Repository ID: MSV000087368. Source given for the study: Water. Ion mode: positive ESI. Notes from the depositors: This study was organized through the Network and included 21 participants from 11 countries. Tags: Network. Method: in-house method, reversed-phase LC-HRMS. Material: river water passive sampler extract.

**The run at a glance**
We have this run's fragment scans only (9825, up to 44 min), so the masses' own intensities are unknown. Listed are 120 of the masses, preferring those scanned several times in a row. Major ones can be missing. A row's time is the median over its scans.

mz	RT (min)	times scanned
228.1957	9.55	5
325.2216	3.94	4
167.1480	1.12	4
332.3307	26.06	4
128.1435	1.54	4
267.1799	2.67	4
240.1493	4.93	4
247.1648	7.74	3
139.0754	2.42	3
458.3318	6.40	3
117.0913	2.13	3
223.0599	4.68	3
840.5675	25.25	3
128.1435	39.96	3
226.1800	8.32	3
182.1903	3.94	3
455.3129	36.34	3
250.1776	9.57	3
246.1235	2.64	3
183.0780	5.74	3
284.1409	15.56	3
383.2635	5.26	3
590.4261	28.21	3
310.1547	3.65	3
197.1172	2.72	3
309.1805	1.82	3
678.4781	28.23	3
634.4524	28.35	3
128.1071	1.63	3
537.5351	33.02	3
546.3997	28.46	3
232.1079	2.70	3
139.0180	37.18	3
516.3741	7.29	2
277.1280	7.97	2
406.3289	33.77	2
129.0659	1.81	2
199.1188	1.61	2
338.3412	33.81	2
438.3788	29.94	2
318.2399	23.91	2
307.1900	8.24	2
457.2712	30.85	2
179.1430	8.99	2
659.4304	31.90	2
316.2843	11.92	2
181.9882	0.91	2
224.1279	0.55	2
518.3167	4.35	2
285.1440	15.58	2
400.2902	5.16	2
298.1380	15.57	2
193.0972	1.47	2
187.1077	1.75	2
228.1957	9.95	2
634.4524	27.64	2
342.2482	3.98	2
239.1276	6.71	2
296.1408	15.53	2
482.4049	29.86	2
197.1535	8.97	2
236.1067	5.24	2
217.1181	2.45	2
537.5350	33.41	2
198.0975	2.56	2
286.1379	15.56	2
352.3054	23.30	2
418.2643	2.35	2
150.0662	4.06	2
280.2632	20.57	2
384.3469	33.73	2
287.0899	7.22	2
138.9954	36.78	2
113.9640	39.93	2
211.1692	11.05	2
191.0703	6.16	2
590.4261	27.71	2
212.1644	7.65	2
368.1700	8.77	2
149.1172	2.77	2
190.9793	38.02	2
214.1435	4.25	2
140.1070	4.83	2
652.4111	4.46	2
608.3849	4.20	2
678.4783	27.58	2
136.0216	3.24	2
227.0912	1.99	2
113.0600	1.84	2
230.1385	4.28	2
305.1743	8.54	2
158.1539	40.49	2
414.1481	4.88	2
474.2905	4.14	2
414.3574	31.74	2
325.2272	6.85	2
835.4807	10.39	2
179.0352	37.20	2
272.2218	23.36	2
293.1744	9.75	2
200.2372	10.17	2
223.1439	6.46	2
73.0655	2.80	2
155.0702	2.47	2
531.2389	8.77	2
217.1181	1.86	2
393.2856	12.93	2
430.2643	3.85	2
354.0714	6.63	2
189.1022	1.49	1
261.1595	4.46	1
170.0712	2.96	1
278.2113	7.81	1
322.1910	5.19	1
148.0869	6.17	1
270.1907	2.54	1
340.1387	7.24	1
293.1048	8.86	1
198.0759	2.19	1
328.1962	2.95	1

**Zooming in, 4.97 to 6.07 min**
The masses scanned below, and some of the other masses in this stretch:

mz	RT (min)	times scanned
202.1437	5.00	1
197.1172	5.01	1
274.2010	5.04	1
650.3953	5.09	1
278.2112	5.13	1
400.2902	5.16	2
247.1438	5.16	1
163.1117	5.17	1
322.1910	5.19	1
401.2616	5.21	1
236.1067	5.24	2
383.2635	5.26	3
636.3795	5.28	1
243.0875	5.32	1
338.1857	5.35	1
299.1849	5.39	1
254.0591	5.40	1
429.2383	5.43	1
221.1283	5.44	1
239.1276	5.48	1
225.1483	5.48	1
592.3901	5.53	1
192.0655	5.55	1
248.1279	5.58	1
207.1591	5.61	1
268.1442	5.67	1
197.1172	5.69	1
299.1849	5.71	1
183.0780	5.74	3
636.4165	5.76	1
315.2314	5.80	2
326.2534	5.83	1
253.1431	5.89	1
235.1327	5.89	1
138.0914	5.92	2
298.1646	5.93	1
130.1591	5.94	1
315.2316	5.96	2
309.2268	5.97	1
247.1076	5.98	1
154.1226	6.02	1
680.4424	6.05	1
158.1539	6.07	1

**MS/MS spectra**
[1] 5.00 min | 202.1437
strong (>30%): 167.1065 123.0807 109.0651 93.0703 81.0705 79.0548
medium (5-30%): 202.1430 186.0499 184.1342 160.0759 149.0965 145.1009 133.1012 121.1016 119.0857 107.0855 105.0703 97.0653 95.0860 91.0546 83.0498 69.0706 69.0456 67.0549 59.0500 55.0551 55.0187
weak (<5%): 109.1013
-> C10H20NO3+; most likely C10H16O3 as [M+NH4]+. No structure assigned. (p = 0.96).
Fragment ions: 55.0187: C3H3O+; 55.0551: C4H7+; 59.0500: C3H7O+; 67.0549: C5H7+; 69.0706: C5H9+; 79.0548: C6H7+; 81.0705: C6H9+; 83.0498: C5H7O+; 91.0546: C7H7+; 93.0703: C7H9+; 95.0860: C7H11+; 97.0653: C6H9O+; 105.0703: C8H9+; 107.0855: C8H11+; 109.0651: C7H9O+; 109.1013: C8H13+ loss of C2H7NO3; 119.0857: C9H11+; 121.1016: C9H13+; 123.0807: C8H11O+; 149.0965: C10H13O+ loss of 2 H2O + NH3; 167.1065: C10H15O2+ loss of H2O + NH3; 184.1342: C10H18NO2+ loss of H2O; 202.1430: C10H20NO3+ precursor

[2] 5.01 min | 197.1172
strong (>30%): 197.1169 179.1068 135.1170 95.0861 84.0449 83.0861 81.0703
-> C11H17O3+; most likely C11H16O3 as [M+H]+. No structure assigned. (p = 1.00).
Fragment ions: 81.0703: C6H9+; 83.0861: C6H11+; 95.0861: C7H11+; 135.1170: C10H15+ loss of CH2O3; 179.1068: C11H15O2+ loss of H2O; 197.1169: C11H17O3+ precursor
Candidates for C11H16O3 [M+H]+, with the chance of each: Loliolide, CC1(C)CC(O)CC2(C)OC(=O)C=C12 (11%); 4,4,7-trimethyl-4a,5,6,8a-tetrahydro-1,3-benzodioxin-2-one, CC1=CC2OC(=O)OC(C)(C)C2CC1 (6%); other (83%)

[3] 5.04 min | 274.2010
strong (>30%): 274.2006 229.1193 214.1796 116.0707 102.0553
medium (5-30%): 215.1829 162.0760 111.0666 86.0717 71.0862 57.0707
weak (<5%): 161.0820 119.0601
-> C14H28NO4+; most likely C14H27NO4 as [M+H]+. No structure assigned. (p = 0.94).
Fragment ions: 57.0707: C4H9+; 71.0862: C5H11+; 102.0553: C4H8NO2+; 116.0707: C5H10NO2+; 162.0760: C6H12NO4+; 214.1796: C12H24NO2+ loss of C2H4O2; 274.2006: C14H28NO4+ precursor
Candidates for C14H27NO4 [M+H]+, with the chance of each: 3-[2-carboxyethyl(octyl)amino]propanoic acid, CCCCCCCCN(CCC(=O)O)CCC(=O)O (36%); 3-[2-carboxyethyl(2-ethylhexyl)amino]propanoic acid, CCCCC(CC)CN(CCC(=O)O)CCC(=O)O (18%); other (46%)

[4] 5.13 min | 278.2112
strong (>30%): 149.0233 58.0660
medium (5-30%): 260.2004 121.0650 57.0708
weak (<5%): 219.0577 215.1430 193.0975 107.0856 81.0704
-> Composition C17H28NO2+; not identified further. Some main peaks are unassigned, so the spectrum may be mixed.

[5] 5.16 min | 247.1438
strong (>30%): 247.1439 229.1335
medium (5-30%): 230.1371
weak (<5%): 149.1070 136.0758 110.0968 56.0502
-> Composition C14H19N2O2+; not identified further. (p = 1.00).
Fragment ions: 56.0502: C3H6N+; 110.0968: C7H12N+; 136.0758: C8H10NO+; 149.1070: C9H13N2+ loss of C5H6O2; 229.1335: C14H17N2O+ loss of H2O; 247.1439: C14H19N2O2+ precursor

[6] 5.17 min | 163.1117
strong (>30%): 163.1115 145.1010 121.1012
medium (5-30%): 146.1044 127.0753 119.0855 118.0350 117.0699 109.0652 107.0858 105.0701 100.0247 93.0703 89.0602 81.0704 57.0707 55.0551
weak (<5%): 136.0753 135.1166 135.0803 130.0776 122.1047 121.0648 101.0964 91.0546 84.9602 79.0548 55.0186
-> Composition C11H15O+; not identified further. (p = 1.00).
Fragment ions: 55.0186: C3H3O+; 55.0551: C4H7+; 57.0707: C4H9+; 79.0548: C6H7+ loss of C5H8O; 81.0704: C6H9+ loss of C5H6O; 91.0546: C7H7+ loss of C4H8O; 93.0703: C7H9+ loss of C4H6O; 105.0701: C8H9+ loss of C3H6O; 107.0858: C8H11+ loss of C3H4O; 109.0652: C7H9O+ loss of C4H6; 117.0699: C9H9+ loss of C2H6O; 119.0855: C9H11+ loss of C2H4O; 121.0648: C8H9O+ loss of C3H6; 121.1012: C9H13+ loss of C2H2O; 135.0803: C9H11O+ loss of C2H4; 135.1166: C10H15+ loss of CO; 145.1010: C11H13+ loss of H2O; 163.1115: C11H15O+ precursor

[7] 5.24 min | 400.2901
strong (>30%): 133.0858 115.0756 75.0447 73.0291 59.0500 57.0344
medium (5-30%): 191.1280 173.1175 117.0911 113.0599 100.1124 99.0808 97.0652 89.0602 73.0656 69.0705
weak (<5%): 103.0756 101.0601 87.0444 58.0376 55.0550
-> C18H42NO8+; most likely C18H38O8 as [M+NH4]+. No structure assigned. (p = 0.98).
Fragment ions: 57.0344: C3H5O+; 59.0500: C3H7O+; 69.0705: C5H9+; 73.0291: C3H5O2+; 73.0656: C4H9O+; 75.0447: C3H7O2+; 89.0602: C4H9O2+; 97.0652: C6H9O+; 99.0808: C6H11O+; 113.0599: C6H9O2+; 115.0756: C6H11O2+; 117.0911: C6H13O2+; 133.0858: C6H13O3+; 173.1175: C9H17O3+; 191.1280: C9H19O4+

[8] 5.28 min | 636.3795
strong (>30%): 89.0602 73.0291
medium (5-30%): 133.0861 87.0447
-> C27H58NO15+; most likely C27H54O15 as [M+NH4]+. No structure assigned. (p = 0.98).
Fragment ions: 73.0291: C3H5O2+; 87.0447: C4H7O2+; 89.0602: C4H9O2+; 133.0861: C6H13O3+
Candidates for C27H54O15 [M+NH4]+, with the chance of each: O=C(O)CCOCCOCCOCCOCCOCCOCCOCCOCCOCCOCCOCCOCCO (16%); O=COCCOCCOCCOCCOCCOCCOCCOCCOCCOCCOCCOCCOCCO (in silico) (11%); COC(=O)COCCOCCOCCOCCOCCOCCOCCOCCOCCOCCOCCOCCO (7%); other (66%)

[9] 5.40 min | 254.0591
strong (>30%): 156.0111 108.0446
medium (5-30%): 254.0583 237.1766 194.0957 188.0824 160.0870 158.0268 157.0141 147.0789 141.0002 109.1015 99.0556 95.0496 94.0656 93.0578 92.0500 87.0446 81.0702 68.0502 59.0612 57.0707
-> C10H12N3O3S+; most likely C10H11N3O3S as [M+H]+. No structure assigned. (p = 1.00).
Fragment ions: 57.0707: C4H9+; 59.0612: C2H7N2+; 68.0502: C4H6N+; 81.0702: C6H9+; 87.0446: C4H7O2+; 92.0500: C6H6N+; 93.0578: C6H7N+•; 94.0656: C6H8N+; 95.0496: C6H7O+; 99.0556: C4H7N2O+; 108.0446: C6H6NO+; 141.0002: C6H5O2S+; 147.0789: C8H9N3+•; 156.0111: C6H6NO2S+ loss of C4H6N2O; 158.0268: C6H8NO2S+ loss of C4H4N2O; 160.0870: C9H10N3+ loss of CH2O3S; 188.0824: C10H10N3O+ loss of H2O2S; 254.0583: C10H12N3O3S+ precursor

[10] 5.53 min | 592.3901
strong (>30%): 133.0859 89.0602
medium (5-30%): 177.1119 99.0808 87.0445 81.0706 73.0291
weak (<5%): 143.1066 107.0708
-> C26H58NO13+; most likely C26H54O13 as [M+NH4]+. No structure assigned. (p = 0.96).
Fragment ions: 73.0291: C3H5O2+; 81.0706: C6H9+; 87.0445: C4H7O2+; 89.0602: C4H9O2+; 99.0808: C6H11O+; 107.0708: C4H11O3+; 133.0859: C6H13O3+; 143.1066: C8H15O2+; 177.1119: C8H17O4+

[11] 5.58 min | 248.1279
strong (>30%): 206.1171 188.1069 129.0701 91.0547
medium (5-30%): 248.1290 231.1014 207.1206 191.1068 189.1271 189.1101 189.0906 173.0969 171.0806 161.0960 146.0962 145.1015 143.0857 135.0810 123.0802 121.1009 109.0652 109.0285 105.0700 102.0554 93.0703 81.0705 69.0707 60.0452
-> C14H18NO3+; most likely C14H17NO3 as [M+H]+. No structure assigned. (p = 0.84).
Fragment ions: 60.0452: C2H6NO+; 69.0707: C5H9+; 81.0705: C6H9+; 91.0547: C7H7+; 93.0703: C7H9+; 102.0554: C4H8NO2+; 105.0700: C8H9+; 109.0285: C6H5O2+; 109.0652: C7H9O+; 121.1009: C9H13+; 123.0802: C8H11O+; 129.0701: C10H9+; 135.0810: C9H11O+; 143.0857: C11H11+; 145.1015: C11H13+; 146.0962: C10H12N+; 161.0960: C11H13O+ loss of C3H5NO2; 171.0806: C12H11O+ loss of C2H7NO2; 173.0969: C12H13O+ loss of C2H5NO2; 188.1069: C12H14NO+ loss of C2H4O2; 189.0906: C12H13O2+ loss of C2H5NO; 189.1271: C13H17O+ loss of CHNO2; 191.1068: C12H15O2+ loss of C2H3NO; 206.1171: C12H16NO2+ loss of C2H2O; 231.1014: C14H15O3+ loss of NH3; 248.1290: C14H18NO3+ precursor

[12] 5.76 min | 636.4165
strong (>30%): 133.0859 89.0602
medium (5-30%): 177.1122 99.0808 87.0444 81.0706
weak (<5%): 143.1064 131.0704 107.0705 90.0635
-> C28H62NO14+; most likely C28H58O14 as [M+NH4]+. No structure assigned. (p = 0.97).
Fragment ions: 81.0706: C6H9+; 87.0444: C4H7O2+; 89.0602: C4H9O2+; 99.0808: C6H11O+; 131.0704: C6H11O3+; 133.0859: C6H13O3+; 143.1064: C8H15O2+; 177.1122: C8H17O4+

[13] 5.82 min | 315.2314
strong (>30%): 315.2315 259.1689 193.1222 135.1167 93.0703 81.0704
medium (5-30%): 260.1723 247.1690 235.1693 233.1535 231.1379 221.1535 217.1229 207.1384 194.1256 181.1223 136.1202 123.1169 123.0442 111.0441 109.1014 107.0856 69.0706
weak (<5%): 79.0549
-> C21H31O2+; most likely C21H30O2 as [M+H]+. No structure assigned. (p = 0.95).
Fragment ions: 69.0706: C5H9+; 81.0704: C6H9+; 93.0703: C7H9+; 107.0856: C8H11+; 109.1014: C8H13+; 111.0441: C6H7O2+; 123.0442: C7H7O2+; 123.1169: C9H15+; 135.1167: C10H15+; 181.1223: C11H17O2+; 193.1222: C12H17O2+; 207.1384: C13H19O2+; 217.1229: C14H17O2+ loss of C7H14; 221.1535: C14H21O2+ loss of C7H10; 231.1379: C15H19O2+ loss of C6H12; 233.1535: C15H21O2+ loss of C6H10; 235.1693: C15H23O2+ loss of C6H8; 247.1690: C16H23O2+ loss of C5H8; 259.1689: C17H23O2+ loss of C4H8; 315.2315: C21H31O2+ precursor
Candidates for C21H30O2 [M+H]+, with the chance of each: delta9-Tetrahydrocannabinol, CCCCCc1cc(O)c2c(c1)OC(C)(C)C1CCC(C)=CC21 (21%); Cannabidiol, C=C(C)C1CCC(C)=CC1c1c(O)cc(CCCCC)cc1O (19%); Isotetrahydrocannabinol, C=C(C)C1CCC2(C)CC1c1c(O)cc(CCCCC)cc1O2 (4%); C=C(C)C1CCC=C(C)C1c1c(O)cc(CCCCC)cc1O (4%); CC=CC1CCC(C)=CC1c1c(O)cc(CCCCC)cc1O (4%); other (48%)

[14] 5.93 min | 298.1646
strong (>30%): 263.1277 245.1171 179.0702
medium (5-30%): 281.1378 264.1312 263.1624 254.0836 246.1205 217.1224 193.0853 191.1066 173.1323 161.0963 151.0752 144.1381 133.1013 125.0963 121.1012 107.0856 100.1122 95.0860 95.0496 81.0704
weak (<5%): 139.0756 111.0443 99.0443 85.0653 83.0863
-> C15H24NO5+; most likely C15H20O5 as [M+NH4]+. No structure assigned. (p = 0.99).
Fragment ions: 81.0704: C6H9+; 83.0863: C6H11+; 85.0653: C5H9O+; 95.0496: C6H7O+; 95.0860: C7H11+; 99.0443: C5H7O2+; 107.0856: C8H11+; 111.0443: C6H7O2+; 121.1012: C9H13+; 125.0963: C8H13O+; 133.1013: C10H13+; 139.0756: C8H11O2+; 151.0752: C9H11O2+; 161.0963: C11H13O+; 173.1323: C13H17+; 179.0702: C10H11O3+; 191.1066: C12H15O2+; 193.0853: C11H13O3+; 217.1224: C14H17O2+; 245.1171: C15H17O3+ loss of 2 H2O + NH3; 263.1277: C15H19O4+ loss of H2O + NH3; 281.1378: C15H21O5+ loss of NH3

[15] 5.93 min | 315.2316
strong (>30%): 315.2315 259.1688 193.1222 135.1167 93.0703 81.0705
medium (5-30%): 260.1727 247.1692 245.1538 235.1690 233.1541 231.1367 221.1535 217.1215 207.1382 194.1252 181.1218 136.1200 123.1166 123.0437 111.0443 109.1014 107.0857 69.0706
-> C21H31O2+; most likely C21H30O2 as [M+H]+. No structure assigned. (p = 0.95).
Fragment ions: 69.0706: C5H9+; 81.0705: C6H9+; 93.0703: C7H9+; 107.0857: C8H11+; 109.1014: C8H13+; 111.0443: C6H7O2+; 123.0437: C7H7O2+; 123.1166: C9H15+; 135.1167: C10H15+; 181.1218: C11H17O2+; 193.1222: C12H17O2+; 207.1382: C13H19O2+; 217.1215: C14H17O2+ loss of C7H14; 221.1535: C14H21O2+ loss of C7H10; 233.1541: C15H21O2+ loss of C6H10; 235.1690: C15H23O2+ loss of C6H8; 245.1538: C16H21O2+ loss of C5H10; 247.1692: C16H23O2+ loss of C5H8; 259.1688: C17H23O2+ loss of C4H8; 315.2315: C21H31O2+ precursor
Candidates for C21H30O2 [M+H]+, with the chance of each: delta9-Tetrahydrocannabinol, CCCCCc1cc(O)c2c(c1)OC(C)(C)C1CCC(C)=CC21 (21%); Cannabidiol, C=C(C)C1CCC(C)=CC1c1c(O)cc(CCCCC)cc1O (19%); Isotetrahydrocannabinol, C=C(C)C1CCC2(C)CC1c1c(O)cc(CCCCC)cc1O2 (4%); C=C(C)C1CCC=C(C)C1c1c(O)cc(CCCCC)cc1O (4%); CC=CC1CCC(C)=CC1c1c(O)cc(CCCCC)cc1O (4%); other (48%)

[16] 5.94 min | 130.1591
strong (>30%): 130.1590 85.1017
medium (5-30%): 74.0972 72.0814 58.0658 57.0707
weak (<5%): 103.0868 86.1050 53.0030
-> Composition C8H20N+; not identified further. (p = 0.97).
Fragment ions: 57.0707: C4H9+ loss of C4H11N; 58.0658: C3H8N+ loss of C5H12; 72.0814: C4H10N+ loss of C4H10; 74.0972: C4H12N+ loss of C4H8; 85.1017: C6H13+ loss of C2H7N; 130.1590: C8H20N+ precursor

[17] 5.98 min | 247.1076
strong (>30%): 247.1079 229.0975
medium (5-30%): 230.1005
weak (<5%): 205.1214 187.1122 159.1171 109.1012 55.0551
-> Composition C13H15N2O3+; not identified further. (p = 1.00).
Fragment ions: 159.1171: C12H15+ loss of CN2O3; 229.0975: C13H13N2O2+ loss of H2O; 247.1079: C13H15N2O3+ precursor

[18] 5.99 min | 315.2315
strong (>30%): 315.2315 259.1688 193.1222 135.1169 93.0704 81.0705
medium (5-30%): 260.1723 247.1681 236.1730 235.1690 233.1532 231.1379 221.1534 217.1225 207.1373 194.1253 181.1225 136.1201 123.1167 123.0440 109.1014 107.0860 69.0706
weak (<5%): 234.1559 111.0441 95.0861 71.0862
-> C21H31O2+; most likely C21H30O2 as [M+H]+. No structure assigned. (p = 0.95).
Fragment ions: 69.0706: C5H9+; 71.0862: C5H11+; 81.0705: C6H9+; 93.0704: C7H9+; 95.0861: C7H11+; 107.0860: C8H11+; 109.1014: C8H13+; 111.0441: C6H7O2+; 123.0440: C7H7O2+; 123.1167: C9H15+; 135.1169: C10H15+; 181.1225: C11H17O2+; 193.1222: C12H17O2+; 207.1373: C13H19O2+; 217.1225: C14H17O2+ loss of C7H14; 221.1534: C14H21O2+ loss of C7H10; 231.1379: C15H19O2+ loss of C6H12; 233.1532: C15H21O2+ loss of C6H10; 235.1690: C15H23O2+ loss of C6H8; 259.1688: C17H23O2+ loss of C4H8; 315.2315: C21H31O2+ precursor
Candidates for C21H30O2 [M+H]+, with the chance of each: delta9-Tetrahydrocannabinol, CCCCCc1cc(O)c2c(c1)OC(C)(C)C1CCC(C)=CC21 (21%); Cannabidiol, C=C(C)C1CCC(C)=CC1c1c(O)cc(CCCCC)cc1O (19%); Isotetrahydrocannabinol, C=C(C)C1CCC2(C)CC1c1c(O)cc(CCCCC)cc1O2 (4%); C=C(C)C1CCC=C(C)C1c1c(O)cc(CCCCC)cc1O (4%); CC=CC1CCC(C)=CC1c1c(O)cc(CCCCC)cc1O (4%); other (48%)

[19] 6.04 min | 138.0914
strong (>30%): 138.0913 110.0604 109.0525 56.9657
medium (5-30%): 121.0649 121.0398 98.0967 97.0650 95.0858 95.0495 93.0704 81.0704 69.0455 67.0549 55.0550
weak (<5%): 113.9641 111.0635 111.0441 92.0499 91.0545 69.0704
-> C8H12NO+; most likely C8H11NO as [M+H]+. No structure assigned. (p = 0.94).
Fragment ions: 55.0550: C4H7+ loss of C4H5NO; 67.0549: C5H7+ loss of C3H5NO; 81.0704: C6H9+ loss of C2H3NO; 93.0704: C7H9+ loss of CH3NO; 95.0495: C6H7O+ loss of C2H5N; 95.0858: C7H11+ loss of HNCO; 97.0650: C6H9O+ loss of C2H3N; 109.0525: C6H7NO+•; 110.0604: C6H8NO+ loss of C2H4; 121.0649: C8H9O+ loss of NH3; 138.0913: C8H12NO+ precursor
Candidates for C8H11NO [M+H]+, with the chance of each: 4-(ethylamino)phenol, CCNc1ccc(O)cc1 (15%); other (85%)

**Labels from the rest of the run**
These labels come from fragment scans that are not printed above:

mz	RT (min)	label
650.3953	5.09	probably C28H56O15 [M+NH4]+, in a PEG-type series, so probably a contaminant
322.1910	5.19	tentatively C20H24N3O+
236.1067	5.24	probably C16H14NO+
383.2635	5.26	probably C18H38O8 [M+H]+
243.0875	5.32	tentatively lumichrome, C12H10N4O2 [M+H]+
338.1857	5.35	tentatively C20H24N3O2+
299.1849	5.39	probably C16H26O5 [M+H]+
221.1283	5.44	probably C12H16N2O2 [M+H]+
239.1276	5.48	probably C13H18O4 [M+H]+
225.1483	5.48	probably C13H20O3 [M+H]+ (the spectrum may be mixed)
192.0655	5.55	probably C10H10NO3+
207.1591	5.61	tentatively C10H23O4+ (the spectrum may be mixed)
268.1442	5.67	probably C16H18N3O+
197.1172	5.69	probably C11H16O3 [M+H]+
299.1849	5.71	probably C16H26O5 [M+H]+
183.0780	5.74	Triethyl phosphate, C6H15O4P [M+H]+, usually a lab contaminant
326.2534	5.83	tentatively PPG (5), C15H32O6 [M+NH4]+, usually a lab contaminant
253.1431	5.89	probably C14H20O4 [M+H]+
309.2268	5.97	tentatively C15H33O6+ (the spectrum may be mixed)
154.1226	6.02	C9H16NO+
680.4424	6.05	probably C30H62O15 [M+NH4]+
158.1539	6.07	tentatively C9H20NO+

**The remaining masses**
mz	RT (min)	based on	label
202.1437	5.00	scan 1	probably C10H16O3 [M+NH4]+
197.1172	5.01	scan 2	probably C11H16O3 [M+H]+
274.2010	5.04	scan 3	probably C14H27NO4 [M+H]+
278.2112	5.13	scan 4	probably C17H28NO2+ (the spectrum may be mixed)
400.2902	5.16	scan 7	probably C18H38O8 [M+NH4]+
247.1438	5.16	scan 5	C14H19N2O2+
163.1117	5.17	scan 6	C11H15O+
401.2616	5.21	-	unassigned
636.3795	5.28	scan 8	probably C27H54O15 [M+NH4]+
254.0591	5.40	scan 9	probably C10H11N3O3S [M+H]+
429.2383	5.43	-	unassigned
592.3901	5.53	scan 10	probably C26H54O13 [M+NH4]+
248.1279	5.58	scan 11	probably C14H17NO3 [M+H]+
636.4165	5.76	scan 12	probably C28H58O14 [M+NH4]+
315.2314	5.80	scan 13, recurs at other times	probably C21H30O2 [M+H]+ (perhaps background, or a peak's tail)
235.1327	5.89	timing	probably [M+H-H2O]+ of the molecule that gives 253.1431 (C14H20O4)
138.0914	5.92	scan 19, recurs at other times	probably C8H11NO [M+H]+ (perhaps background, or a peak's tail)
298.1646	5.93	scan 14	probably C15H20O5 [M+NH4]+
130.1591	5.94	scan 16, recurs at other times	C8H20N+ (perhaps background, or a peak's tail)
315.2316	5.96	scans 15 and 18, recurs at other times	probably C21H30O2 [M+H]+ (perhaps background, or a peak's tail)
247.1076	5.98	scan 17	C13H15N2O3+

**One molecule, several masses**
- At 5.89 min, 2 masses probably come from one molecule, C14H20O4: 253.1431 [M+H]+ and 235.1327 [M+H-H2O]+.